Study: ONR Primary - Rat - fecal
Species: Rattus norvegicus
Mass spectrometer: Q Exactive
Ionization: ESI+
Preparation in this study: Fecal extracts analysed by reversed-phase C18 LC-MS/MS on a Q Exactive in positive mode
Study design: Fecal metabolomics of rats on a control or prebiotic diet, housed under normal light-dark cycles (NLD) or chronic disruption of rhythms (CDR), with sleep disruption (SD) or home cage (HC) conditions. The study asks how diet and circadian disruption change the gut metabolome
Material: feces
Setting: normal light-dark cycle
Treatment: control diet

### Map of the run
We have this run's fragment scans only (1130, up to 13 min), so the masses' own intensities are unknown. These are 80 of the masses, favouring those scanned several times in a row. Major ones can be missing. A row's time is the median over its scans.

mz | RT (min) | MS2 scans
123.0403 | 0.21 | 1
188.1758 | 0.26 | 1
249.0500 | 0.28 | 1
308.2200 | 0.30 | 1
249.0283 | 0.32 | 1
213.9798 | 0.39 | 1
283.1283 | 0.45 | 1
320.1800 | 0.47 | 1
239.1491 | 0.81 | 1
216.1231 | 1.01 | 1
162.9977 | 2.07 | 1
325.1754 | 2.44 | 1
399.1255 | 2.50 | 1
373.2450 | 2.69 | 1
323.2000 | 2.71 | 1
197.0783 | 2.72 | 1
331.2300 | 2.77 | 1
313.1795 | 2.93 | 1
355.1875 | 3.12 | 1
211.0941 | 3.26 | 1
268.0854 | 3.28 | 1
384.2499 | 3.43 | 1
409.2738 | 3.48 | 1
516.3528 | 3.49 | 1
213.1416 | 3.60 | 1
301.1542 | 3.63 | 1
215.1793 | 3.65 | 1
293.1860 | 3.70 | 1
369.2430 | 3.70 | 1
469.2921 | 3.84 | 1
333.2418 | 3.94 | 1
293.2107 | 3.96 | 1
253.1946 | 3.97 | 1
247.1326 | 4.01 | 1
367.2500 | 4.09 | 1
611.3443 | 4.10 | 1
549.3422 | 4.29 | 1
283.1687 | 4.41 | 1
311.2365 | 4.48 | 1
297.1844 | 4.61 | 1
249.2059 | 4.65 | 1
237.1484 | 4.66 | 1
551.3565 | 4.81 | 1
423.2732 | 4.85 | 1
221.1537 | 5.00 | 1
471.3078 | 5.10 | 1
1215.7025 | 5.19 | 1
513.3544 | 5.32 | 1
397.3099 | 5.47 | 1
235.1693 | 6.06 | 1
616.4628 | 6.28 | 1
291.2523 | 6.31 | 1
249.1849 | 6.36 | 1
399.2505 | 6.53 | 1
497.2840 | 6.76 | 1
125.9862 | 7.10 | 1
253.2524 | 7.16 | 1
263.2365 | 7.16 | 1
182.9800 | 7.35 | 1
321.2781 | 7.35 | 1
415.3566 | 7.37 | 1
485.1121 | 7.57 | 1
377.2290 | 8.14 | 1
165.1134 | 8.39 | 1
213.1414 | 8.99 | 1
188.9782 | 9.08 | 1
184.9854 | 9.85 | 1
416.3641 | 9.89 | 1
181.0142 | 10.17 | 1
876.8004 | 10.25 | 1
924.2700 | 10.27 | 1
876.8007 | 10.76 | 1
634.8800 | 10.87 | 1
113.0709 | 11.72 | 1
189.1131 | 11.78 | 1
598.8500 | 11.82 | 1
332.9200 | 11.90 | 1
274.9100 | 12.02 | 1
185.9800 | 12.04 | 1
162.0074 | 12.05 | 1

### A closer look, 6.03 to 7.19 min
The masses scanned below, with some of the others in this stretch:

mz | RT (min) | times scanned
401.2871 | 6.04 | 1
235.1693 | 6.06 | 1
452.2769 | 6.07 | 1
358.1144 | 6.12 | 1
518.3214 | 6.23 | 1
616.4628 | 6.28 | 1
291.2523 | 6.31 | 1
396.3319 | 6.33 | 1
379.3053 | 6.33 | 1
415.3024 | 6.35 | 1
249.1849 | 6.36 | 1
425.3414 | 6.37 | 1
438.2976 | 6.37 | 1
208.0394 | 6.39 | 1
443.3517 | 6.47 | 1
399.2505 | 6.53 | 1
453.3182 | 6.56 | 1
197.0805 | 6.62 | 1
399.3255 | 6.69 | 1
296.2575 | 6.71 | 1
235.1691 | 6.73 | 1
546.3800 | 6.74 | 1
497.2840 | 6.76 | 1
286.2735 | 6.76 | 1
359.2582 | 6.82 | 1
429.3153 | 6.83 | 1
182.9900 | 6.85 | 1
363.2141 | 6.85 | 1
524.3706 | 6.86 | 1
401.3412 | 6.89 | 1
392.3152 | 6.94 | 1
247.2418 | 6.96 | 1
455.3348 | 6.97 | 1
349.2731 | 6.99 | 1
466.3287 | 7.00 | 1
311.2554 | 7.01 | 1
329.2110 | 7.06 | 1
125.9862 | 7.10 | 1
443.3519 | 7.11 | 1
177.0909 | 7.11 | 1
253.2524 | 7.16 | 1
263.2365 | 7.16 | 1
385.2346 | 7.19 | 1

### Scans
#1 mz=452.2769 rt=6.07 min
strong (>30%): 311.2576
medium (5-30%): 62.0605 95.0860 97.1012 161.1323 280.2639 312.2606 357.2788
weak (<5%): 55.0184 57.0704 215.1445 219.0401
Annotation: [M+H]+ of LPE 16:1, C21H42NO7P (rule-based lipid annotation).
Peak formulas, by exact mass:
311.2576: C19H35O3+ (loss of C2H8NO4P)
280.2639: C18H34NO+ (loss of C3H9O6P)
161.1323: C12H17+
97.1012: C7H13+
95.0860: C7H11+
62.0605: C2H8NO+
57.0704: C4H9+
55.0184: C3H3O+

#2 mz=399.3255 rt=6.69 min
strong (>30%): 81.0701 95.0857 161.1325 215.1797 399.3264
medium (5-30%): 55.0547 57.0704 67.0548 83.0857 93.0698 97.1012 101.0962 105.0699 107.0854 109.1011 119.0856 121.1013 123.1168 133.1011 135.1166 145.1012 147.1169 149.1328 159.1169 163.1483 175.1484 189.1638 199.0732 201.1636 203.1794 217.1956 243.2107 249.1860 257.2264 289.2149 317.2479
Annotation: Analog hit: ChenoDeoxyCholic acid | CC(CCC(=O)O)C1CCC2C3C(O)CC4CC(O)CCC4(C)C3CCC12C | [M+H-2H2O]+ | delta +42.0470 | +C3H6. That gives C27H43O2+. The formula is firmer than the structure.
Peak formulas, by exact mass:
399.3264: C27H43O2+ precursor
317.2479: C21H33O2+ (loss of C6H10)
257.2264: C19H29+ (loss of C8H14O2)
249.1860: C16H25O2+ (loss of C11H18)
243.2107: C18H27+ (loss of C9H16O2)
217.1956: C16H25+ (loss of C11H18O2)
215.1797: C16H23+ (loss of C11H20O2)
203.1794: C15H23+ (loss of C12H20O2)
201.1636: C15H21+ (loss of C12H22O2)
189.1638: C14H21+
175.1484: C13H19+
163.1483: C12H19+
161.1325: C12H17+
159.1169: C12H15+
149.1328: C11H17+
147.1169: C11H15+
145.1012: C11H13+
135.1166: C10H15+
133.1011: C10H13+
123.1168: C9H15+
121.1013: C9H13+
119.0856: C9H11+
109.1011: C8H13+
107.0854: C8H11+
105.0699: C8H9+
97.1012: C7H13+
95.0857: C7H11+
93.0698: C7H9+
83.0857: C6H11+
81.0701: C6H9+
67.0548: C5H7+
55.0547: C4H7+

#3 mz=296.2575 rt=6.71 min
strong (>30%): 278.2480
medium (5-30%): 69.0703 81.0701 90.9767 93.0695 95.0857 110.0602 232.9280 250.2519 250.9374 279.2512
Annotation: The ion is C18H34NO2+.
Peak formulas, by exact mass:
278.2480: C18H32NO+ (loss of H2O)
110.0602: C6H8NO+ (loss of C12H26O)
95.0857: C7H11+
93.0695: C7H9+
81.0701: C6H9+
69.0703: C5H9+

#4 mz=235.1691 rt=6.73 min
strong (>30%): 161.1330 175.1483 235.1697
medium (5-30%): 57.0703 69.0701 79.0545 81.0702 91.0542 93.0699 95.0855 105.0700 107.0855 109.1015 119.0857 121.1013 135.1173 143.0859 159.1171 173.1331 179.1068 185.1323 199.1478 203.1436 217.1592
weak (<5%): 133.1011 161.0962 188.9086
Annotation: The ion is C15H23O2+.
Peak formulas, by exact mass:
235.1697: C15H23O2+ precursor
217.1592: C15H21O+ (loss of H2O)
203.1436: C14H19O+ (loss of CH4O)
199.1478: C15H19+ (loss of 2 H2O)
185.1323: C14H17+
179.1068: C11H15O2+ (loss of C4H8)
175.1483: C13H19+ (loss of C2H4O2)
173.1331: C13H17+ (loss of C2H6O2)
161.1330: C12H17+ (loss of C3H6O2)
161.0962: C11H13O+ (loss of C4H10O)
159.1171: C12H15+ (loss of C3H8O2)
135.1173: C10H15+ (loss of C5H8O2)
133.1011: C10H13+ (loss of C5H10O2)
121.1013: C9H13+ (loss of C6H10O2)
119.0857: C9H11+ (loss of C6H12O2)
109.1015: C8H13+ (loss of C7H10O2)
107.0855: C8H11+ (loss of C7H12O2)
105.0700: C8H9+ (loss of C7H14O2)
95.0855: C7H11+ (loss of C8H12O2)
93.0699: C7H9+ (loss of C8H14O2)
91.0542: C7H7+ (loss of C8H16O2)
81.0702: C6H9+ (loss of C9H14O2)
79.0545: C6H7+ (loss of C9H16O2)
69.0701: C5H9+ (loss of C10H14O2)
57.0703: C4H9+ (loss of C11H14O2)

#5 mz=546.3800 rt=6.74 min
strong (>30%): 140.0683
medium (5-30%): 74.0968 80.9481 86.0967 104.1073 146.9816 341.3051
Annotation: Fragments with one fitting formula: 104.1073 C5H14NO+, 86.0967 C5H12N+, 74.0968 C4H12N+. No formula scored well. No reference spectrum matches.

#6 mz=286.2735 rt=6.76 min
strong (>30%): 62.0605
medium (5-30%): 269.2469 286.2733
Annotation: Neutral formula C17H35NO2 ([M+H]+); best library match Pentadecanoyl Ethanolamide, SMILES CCCCCCCCCCCCCCC(=O)NCCO. Branching and double-bond position are not determined by this spectrum. Compound class: Organic nitrogen compounds / Organonitrogen compounds.
Peak formulas, by exact mass:
286.2733: C17H36NO2+ precursor
269.2469: C17H33O2+ (loss of NH3)
62.0605: C2H8NO+

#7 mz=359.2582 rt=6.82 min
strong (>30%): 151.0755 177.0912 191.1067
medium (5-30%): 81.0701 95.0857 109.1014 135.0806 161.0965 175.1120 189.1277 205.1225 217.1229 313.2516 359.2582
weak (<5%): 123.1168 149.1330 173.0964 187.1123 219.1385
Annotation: The ion is C23H35O3+.
Peak formulas, by exact mass:
359.2582: C23H35O3+ precursor
313.2516: C22H33O+ (loss of CH2O2)
219.1385: C14H19O2+ (loss of C9H16O)
217.1229: C14H17O2+ (loss of C9H18O)
205.1225: C13H17O2+ (loss of C10H18O)
191.1067: C12H15O2+ (loss of C11H20O)
189.1277: C13H17O+ (loss of C10H18O2)
187.1123: C13H15O+ (loss of C10H20O2)
177.0912: C11H13O2+ (loss of C12H22O)
175.1120: C12H15O+ (loss of C11H20O2)
173.0964: C12H13O+ (loss of C11H22O2)
161.0965: C11H13O+ (loss of C12H22O2)
151.0755: C9H11O2+
149.1330: C11H17+
135.0806: C9H11O+
123.1168: C9H15+
109.1014: C8H13+
95.0857: C7H11+
81.0701: C6H9+

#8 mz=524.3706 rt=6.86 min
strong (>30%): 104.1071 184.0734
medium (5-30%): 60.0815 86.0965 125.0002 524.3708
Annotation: Lipid: LPC 18:0 (C26H54NO7P, [M+H]+).
Peak formulas, by exact mass:
524.3708: C26H55NO7P+ precursor
184.0734: C5H15NO4P+
125.0002: C2H6O4P+
104.1071: C5H14NO+
86.0965: C5H12N+
60.0815: C3H10N+

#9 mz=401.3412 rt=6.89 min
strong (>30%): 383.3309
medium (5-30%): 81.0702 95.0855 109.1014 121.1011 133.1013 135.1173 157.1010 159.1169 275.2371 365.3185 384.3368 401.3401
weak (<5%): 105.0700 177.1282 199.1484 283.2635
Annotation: The ion is C27H45O2+.
Peak formulas, by exact mass:
401.3401: C27H45O2+ precursor
383.3309: C27H43O+ (loss of H2O)
283.2635: C18H35O2+ (loss of C9H10)
275.2371: C19H31O+ (loss of C8H14O)
199.1484: C15H19+
177.1282: C12H17O+
159.1169: C12H15+
157.1010: C12H13+
135.1173: C10H15+
133.1013: C10H13+
121.1011: C9H13+
109.1014: C8H13+
105.0700: C8H9+
95.0855: C7H11+
81.0702: C6H9+

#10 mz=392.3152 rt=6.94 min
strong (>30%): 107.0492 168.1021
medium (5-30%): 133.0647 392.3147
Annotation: C24H42NO3+; most likely C24H41NO3 as [M+H]+. No structure assigned. Class: Benzene and substituted derivatives.
Ranked candidates for C24H41NO3 [M+H]+:
0.16 CCCCCCCCCCCCCCC(=O)NC(CO)Cc1ccc(O)cc1 (in silico)
0.84 none of these
Peak formulas, by exact mass:
392.3147: C24H42NO3+ precursor
168.1021: C9H14NO2+
133.0647: C9H9O+
107.0492: C7H7O+

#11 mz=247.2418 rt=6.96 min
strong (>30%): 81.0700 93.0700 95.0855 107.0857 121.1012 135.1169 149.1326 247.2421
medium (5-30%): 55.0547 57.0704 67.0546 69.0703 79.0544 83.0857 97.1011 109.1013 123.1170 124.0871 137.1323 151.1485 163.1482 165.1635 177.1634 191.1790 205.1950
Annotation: The ion is C18H31+.
Peak formulas, by exact mass:
247.2421: C18H31+ precursor
205.1950: C15H25+ (loss of C3H6)
191.1790: C14H23+ (loss of C4H8)
177.1634: C13H21+ (loss of C5H10)
165.1635: C12H21+ (loss of C6H10)
163.1482: C12H19+ (loss of C6H12)
151.1485: C11H19+ (loss of C7H12)
149.1326: C11H17+ (loss of C7H14)
137.1323: C10H17+ (loss of C8H14)
135.1169: C10H15+ (loss of C8H16)
123.1170: C9H15+ (loss of C9H16)
121.1012: C9H13+ (loss of C9H18)
109.1013: C8H13+ (loss of C10H18)
107.0857: C8H11+ (loss of C10H20)
97.1011: C7H13+ (loss of C11H18)
95.0855: C7H11+ (loss of C11H20)
93.0700: C7H9+ (loss of C11H22)
83.0857: C6H11+ (loss of C12H20)
81.0700: C6H9+ (loss of C12H22)
79.0544: C6H7+ (loss of C12H24)
69.0703: C5H9+ (loss of C13H22)
67.0546: C5H7+ (loss of C13H24)
57.0704: C4H9+ (loss of C14H22)
55.0547: C4H7+ (loss of C14H24)

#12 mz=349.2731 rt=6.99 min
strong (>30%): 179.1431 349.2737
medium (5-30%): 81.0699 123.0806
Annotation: The ion is C22H37O3+.
Peak formulas, by exact mass:
349.2737: C22H37O3+ precursor
179.1431: C12H19O+ (loss of C10H18O2)
123.0806: C8H11O+
81.0699: C6H9+

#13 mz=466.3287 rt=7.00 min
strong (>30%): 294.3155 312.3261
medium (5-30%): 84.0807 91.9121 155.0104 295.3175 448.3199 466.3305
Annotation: C23H49NO6P+; most likely C23H48NO6P as [M+H]+. No structure assigned. Class: Glycerophospholipids.
Peak formulas, by exact mass:
466.3305: C23H49NO6P+ precursor
448.3199: C23H47NO5P+ (loss of H2O)
312.3261: C20H42NO+ (loss of C3H7O5P)
294.3155: C20H40N+ (loss of C3H9O6P)
155.0104: C3H8O5P+
84.0807: C5H10N+

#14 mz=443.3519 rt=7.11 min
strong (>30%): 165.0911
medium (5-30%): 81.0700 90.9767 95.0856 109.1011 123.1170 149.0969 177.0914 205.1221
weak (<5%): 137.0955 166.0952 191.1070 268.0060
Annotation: The ion is C29H47O3+. Class: Prenol lipids.
Ranked candidates:
0.09 13'-carboxy-alpha-tocopherol, Cc1c(C)c2c(c(C)c1O)CCC(C)(CCCC(C)CCCC(C)CCCC(C)C(=O)O)O2 as [M+H-H2O]+
0.03 CC(C=O)=CCCC(C)CCCC(C)CCCC1(C)CCc2c(C)c(O)c(C)c(C)c2O1 as [M+H]+ (in silico)
0.88 none of these
Peak formulas, by exact mass:
205.1221: C13H17O2+
191.1070: C12H15O2+
177.0914: C11H13O2+
165.0911: C10H13O2+
149.0969: C10H13O+
137.0955: C9H13O+
123.1170: C9H15+
109.1011: C8H13+
95.0856: C7H11+
81.0700: C6H9+

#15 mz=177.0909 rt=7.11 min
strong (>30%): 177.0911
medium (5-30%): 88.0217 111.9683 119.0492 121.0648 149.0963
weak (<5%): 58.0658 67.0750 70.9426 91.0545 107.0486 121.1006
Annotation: The ion is C11H13O2+.
Peak formulas, by exact mass:
177.0911: C11H13O2+ precursor
149.0963: C10H13O+ (loss of CO)
121.1006: C9H13+ (loss of C2O2)
121.0648: C8H9O+ (loss of C3H4O)
119.0492: C8H7O+ (loss of C3H6O)
107.0486: C7H7O+ (loss of C4H6O)
91.0545: C7H7+ (loss of C4H6O2)

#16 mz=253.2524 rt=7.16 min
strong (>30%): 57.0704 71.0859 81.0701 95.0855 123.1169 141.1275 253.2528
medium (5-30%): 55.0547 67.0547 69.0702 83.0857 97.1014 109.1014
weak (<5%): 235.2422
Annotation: The ion is C17H33O+. Class: Fatty Acyls.
Peak formulas, by exact mass:
253.2528: C17H33O+ precursor
235.2422: C17H31+ (loss of H2O)
141.1275: C9H17O+ (loss of C8H16)
123.1169: C9H15+ (loss of C8H18O)
109.1014: C8H13+ (loss of C9H20O)
97.1014: C7H13+ (loss of C10H20O)
95.0855: C7H11+ (loss of C10H22O)
83.0857: C6H11+ (loss of C11H22O)
81.0701: C6H9+ (loss of C11H24O)
71.0859: C5H11+ (loss of C12H22O)
69.0702: C5H9+ (loss of C12H24O)
67.0547: C5H7+ (loss of C12H26O)
57.0704: C4H9+ (loss of C13H24O)
55.0547: C4H7+ (loss of C13H26O)

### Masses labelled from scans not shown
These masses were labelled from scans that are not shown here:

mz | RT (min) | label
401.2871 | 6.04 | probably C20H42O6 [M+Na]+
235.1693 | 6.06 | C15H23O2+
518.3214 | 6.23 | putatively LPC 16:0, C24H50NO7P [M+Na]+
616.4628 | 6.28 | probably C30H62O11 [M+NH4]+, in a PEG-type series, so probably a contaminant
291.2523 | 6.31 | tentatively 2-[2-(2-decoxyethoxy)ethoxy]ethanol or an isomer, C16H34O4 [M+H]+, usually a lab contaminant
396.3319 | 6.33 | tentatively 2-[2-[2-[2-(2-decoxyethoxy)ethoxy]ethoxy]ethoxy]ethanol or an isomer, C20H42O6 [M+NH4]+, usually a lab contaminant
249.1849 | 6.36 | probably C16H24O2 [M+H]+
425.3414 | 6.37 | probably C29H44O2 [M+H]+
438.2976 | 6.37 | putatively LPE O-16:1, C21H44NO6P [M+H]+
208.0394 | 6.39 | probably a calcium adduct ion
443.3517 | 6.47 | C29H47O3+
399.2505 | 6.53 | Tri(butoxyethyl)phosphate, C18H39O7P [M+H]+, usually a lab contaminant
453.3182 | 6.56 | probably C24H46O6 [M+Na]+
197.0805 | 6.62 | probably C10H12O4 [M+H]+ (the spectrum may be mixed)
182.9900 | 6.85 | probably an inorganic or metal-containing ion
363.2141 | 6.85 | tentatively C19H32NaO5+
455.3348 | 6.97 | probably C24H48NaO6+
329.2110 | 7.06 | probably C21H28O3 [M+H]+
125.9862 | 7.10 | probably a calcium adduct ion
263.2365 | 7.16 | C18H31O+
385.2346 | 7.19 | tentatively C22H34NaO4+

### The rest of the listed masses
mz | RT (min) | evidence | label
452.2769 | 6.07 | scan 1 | LPE 16:1, C21H42NO7P [M+H]+
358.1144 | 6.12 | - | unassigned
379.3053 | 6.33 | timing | probably [M+H]+ of the molecule that gives 396.3319 (C20H42O6), usually a lab contaminant
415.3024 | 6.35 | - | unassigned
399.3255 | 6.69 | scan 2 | C27H43O2+
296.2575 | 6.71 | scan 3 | C18H34NO2+
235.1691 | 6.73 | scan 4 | C15H23O2+
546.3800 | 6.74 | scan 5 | unassigned
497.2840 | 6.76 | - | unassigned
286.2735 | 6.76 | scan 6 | putatively Pentadecanoyl Ethanolamide or an isomer, C17H35NO2 [M+H]+
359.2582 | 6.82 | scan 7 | C23H35O3+
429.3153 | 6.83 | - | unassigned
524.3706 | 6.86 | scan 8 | LPC 18:0, C26H54NO7P [M+H]+
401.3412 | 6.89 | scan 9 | C27H45O2+
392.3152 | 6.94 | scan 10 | probably C24H41NO3 [M+H]+
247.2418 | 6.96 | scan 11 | C18H31+
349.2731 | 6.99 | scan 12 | C22H37O3+
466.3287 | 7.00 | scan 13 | probably C23H48NO6P [M+H]+
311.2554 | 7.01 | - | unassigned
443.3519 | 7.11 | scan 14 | C29H47O3+
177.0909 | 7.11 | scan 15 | C11H13O2+
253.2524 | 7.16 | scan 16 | C17H33O+

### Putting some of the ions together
- At 6.33 min, 2 masses probably come from one molecule, tentatively 2-[2-[2-[2-(2-decoxyethoxy)ethoxy]ethoxy]ethoxy]ethanol or an isomer (C20H42O6), usually a lab contaminant: 396.3319 [M+NH4]+ and 379.3053 [M+H]+.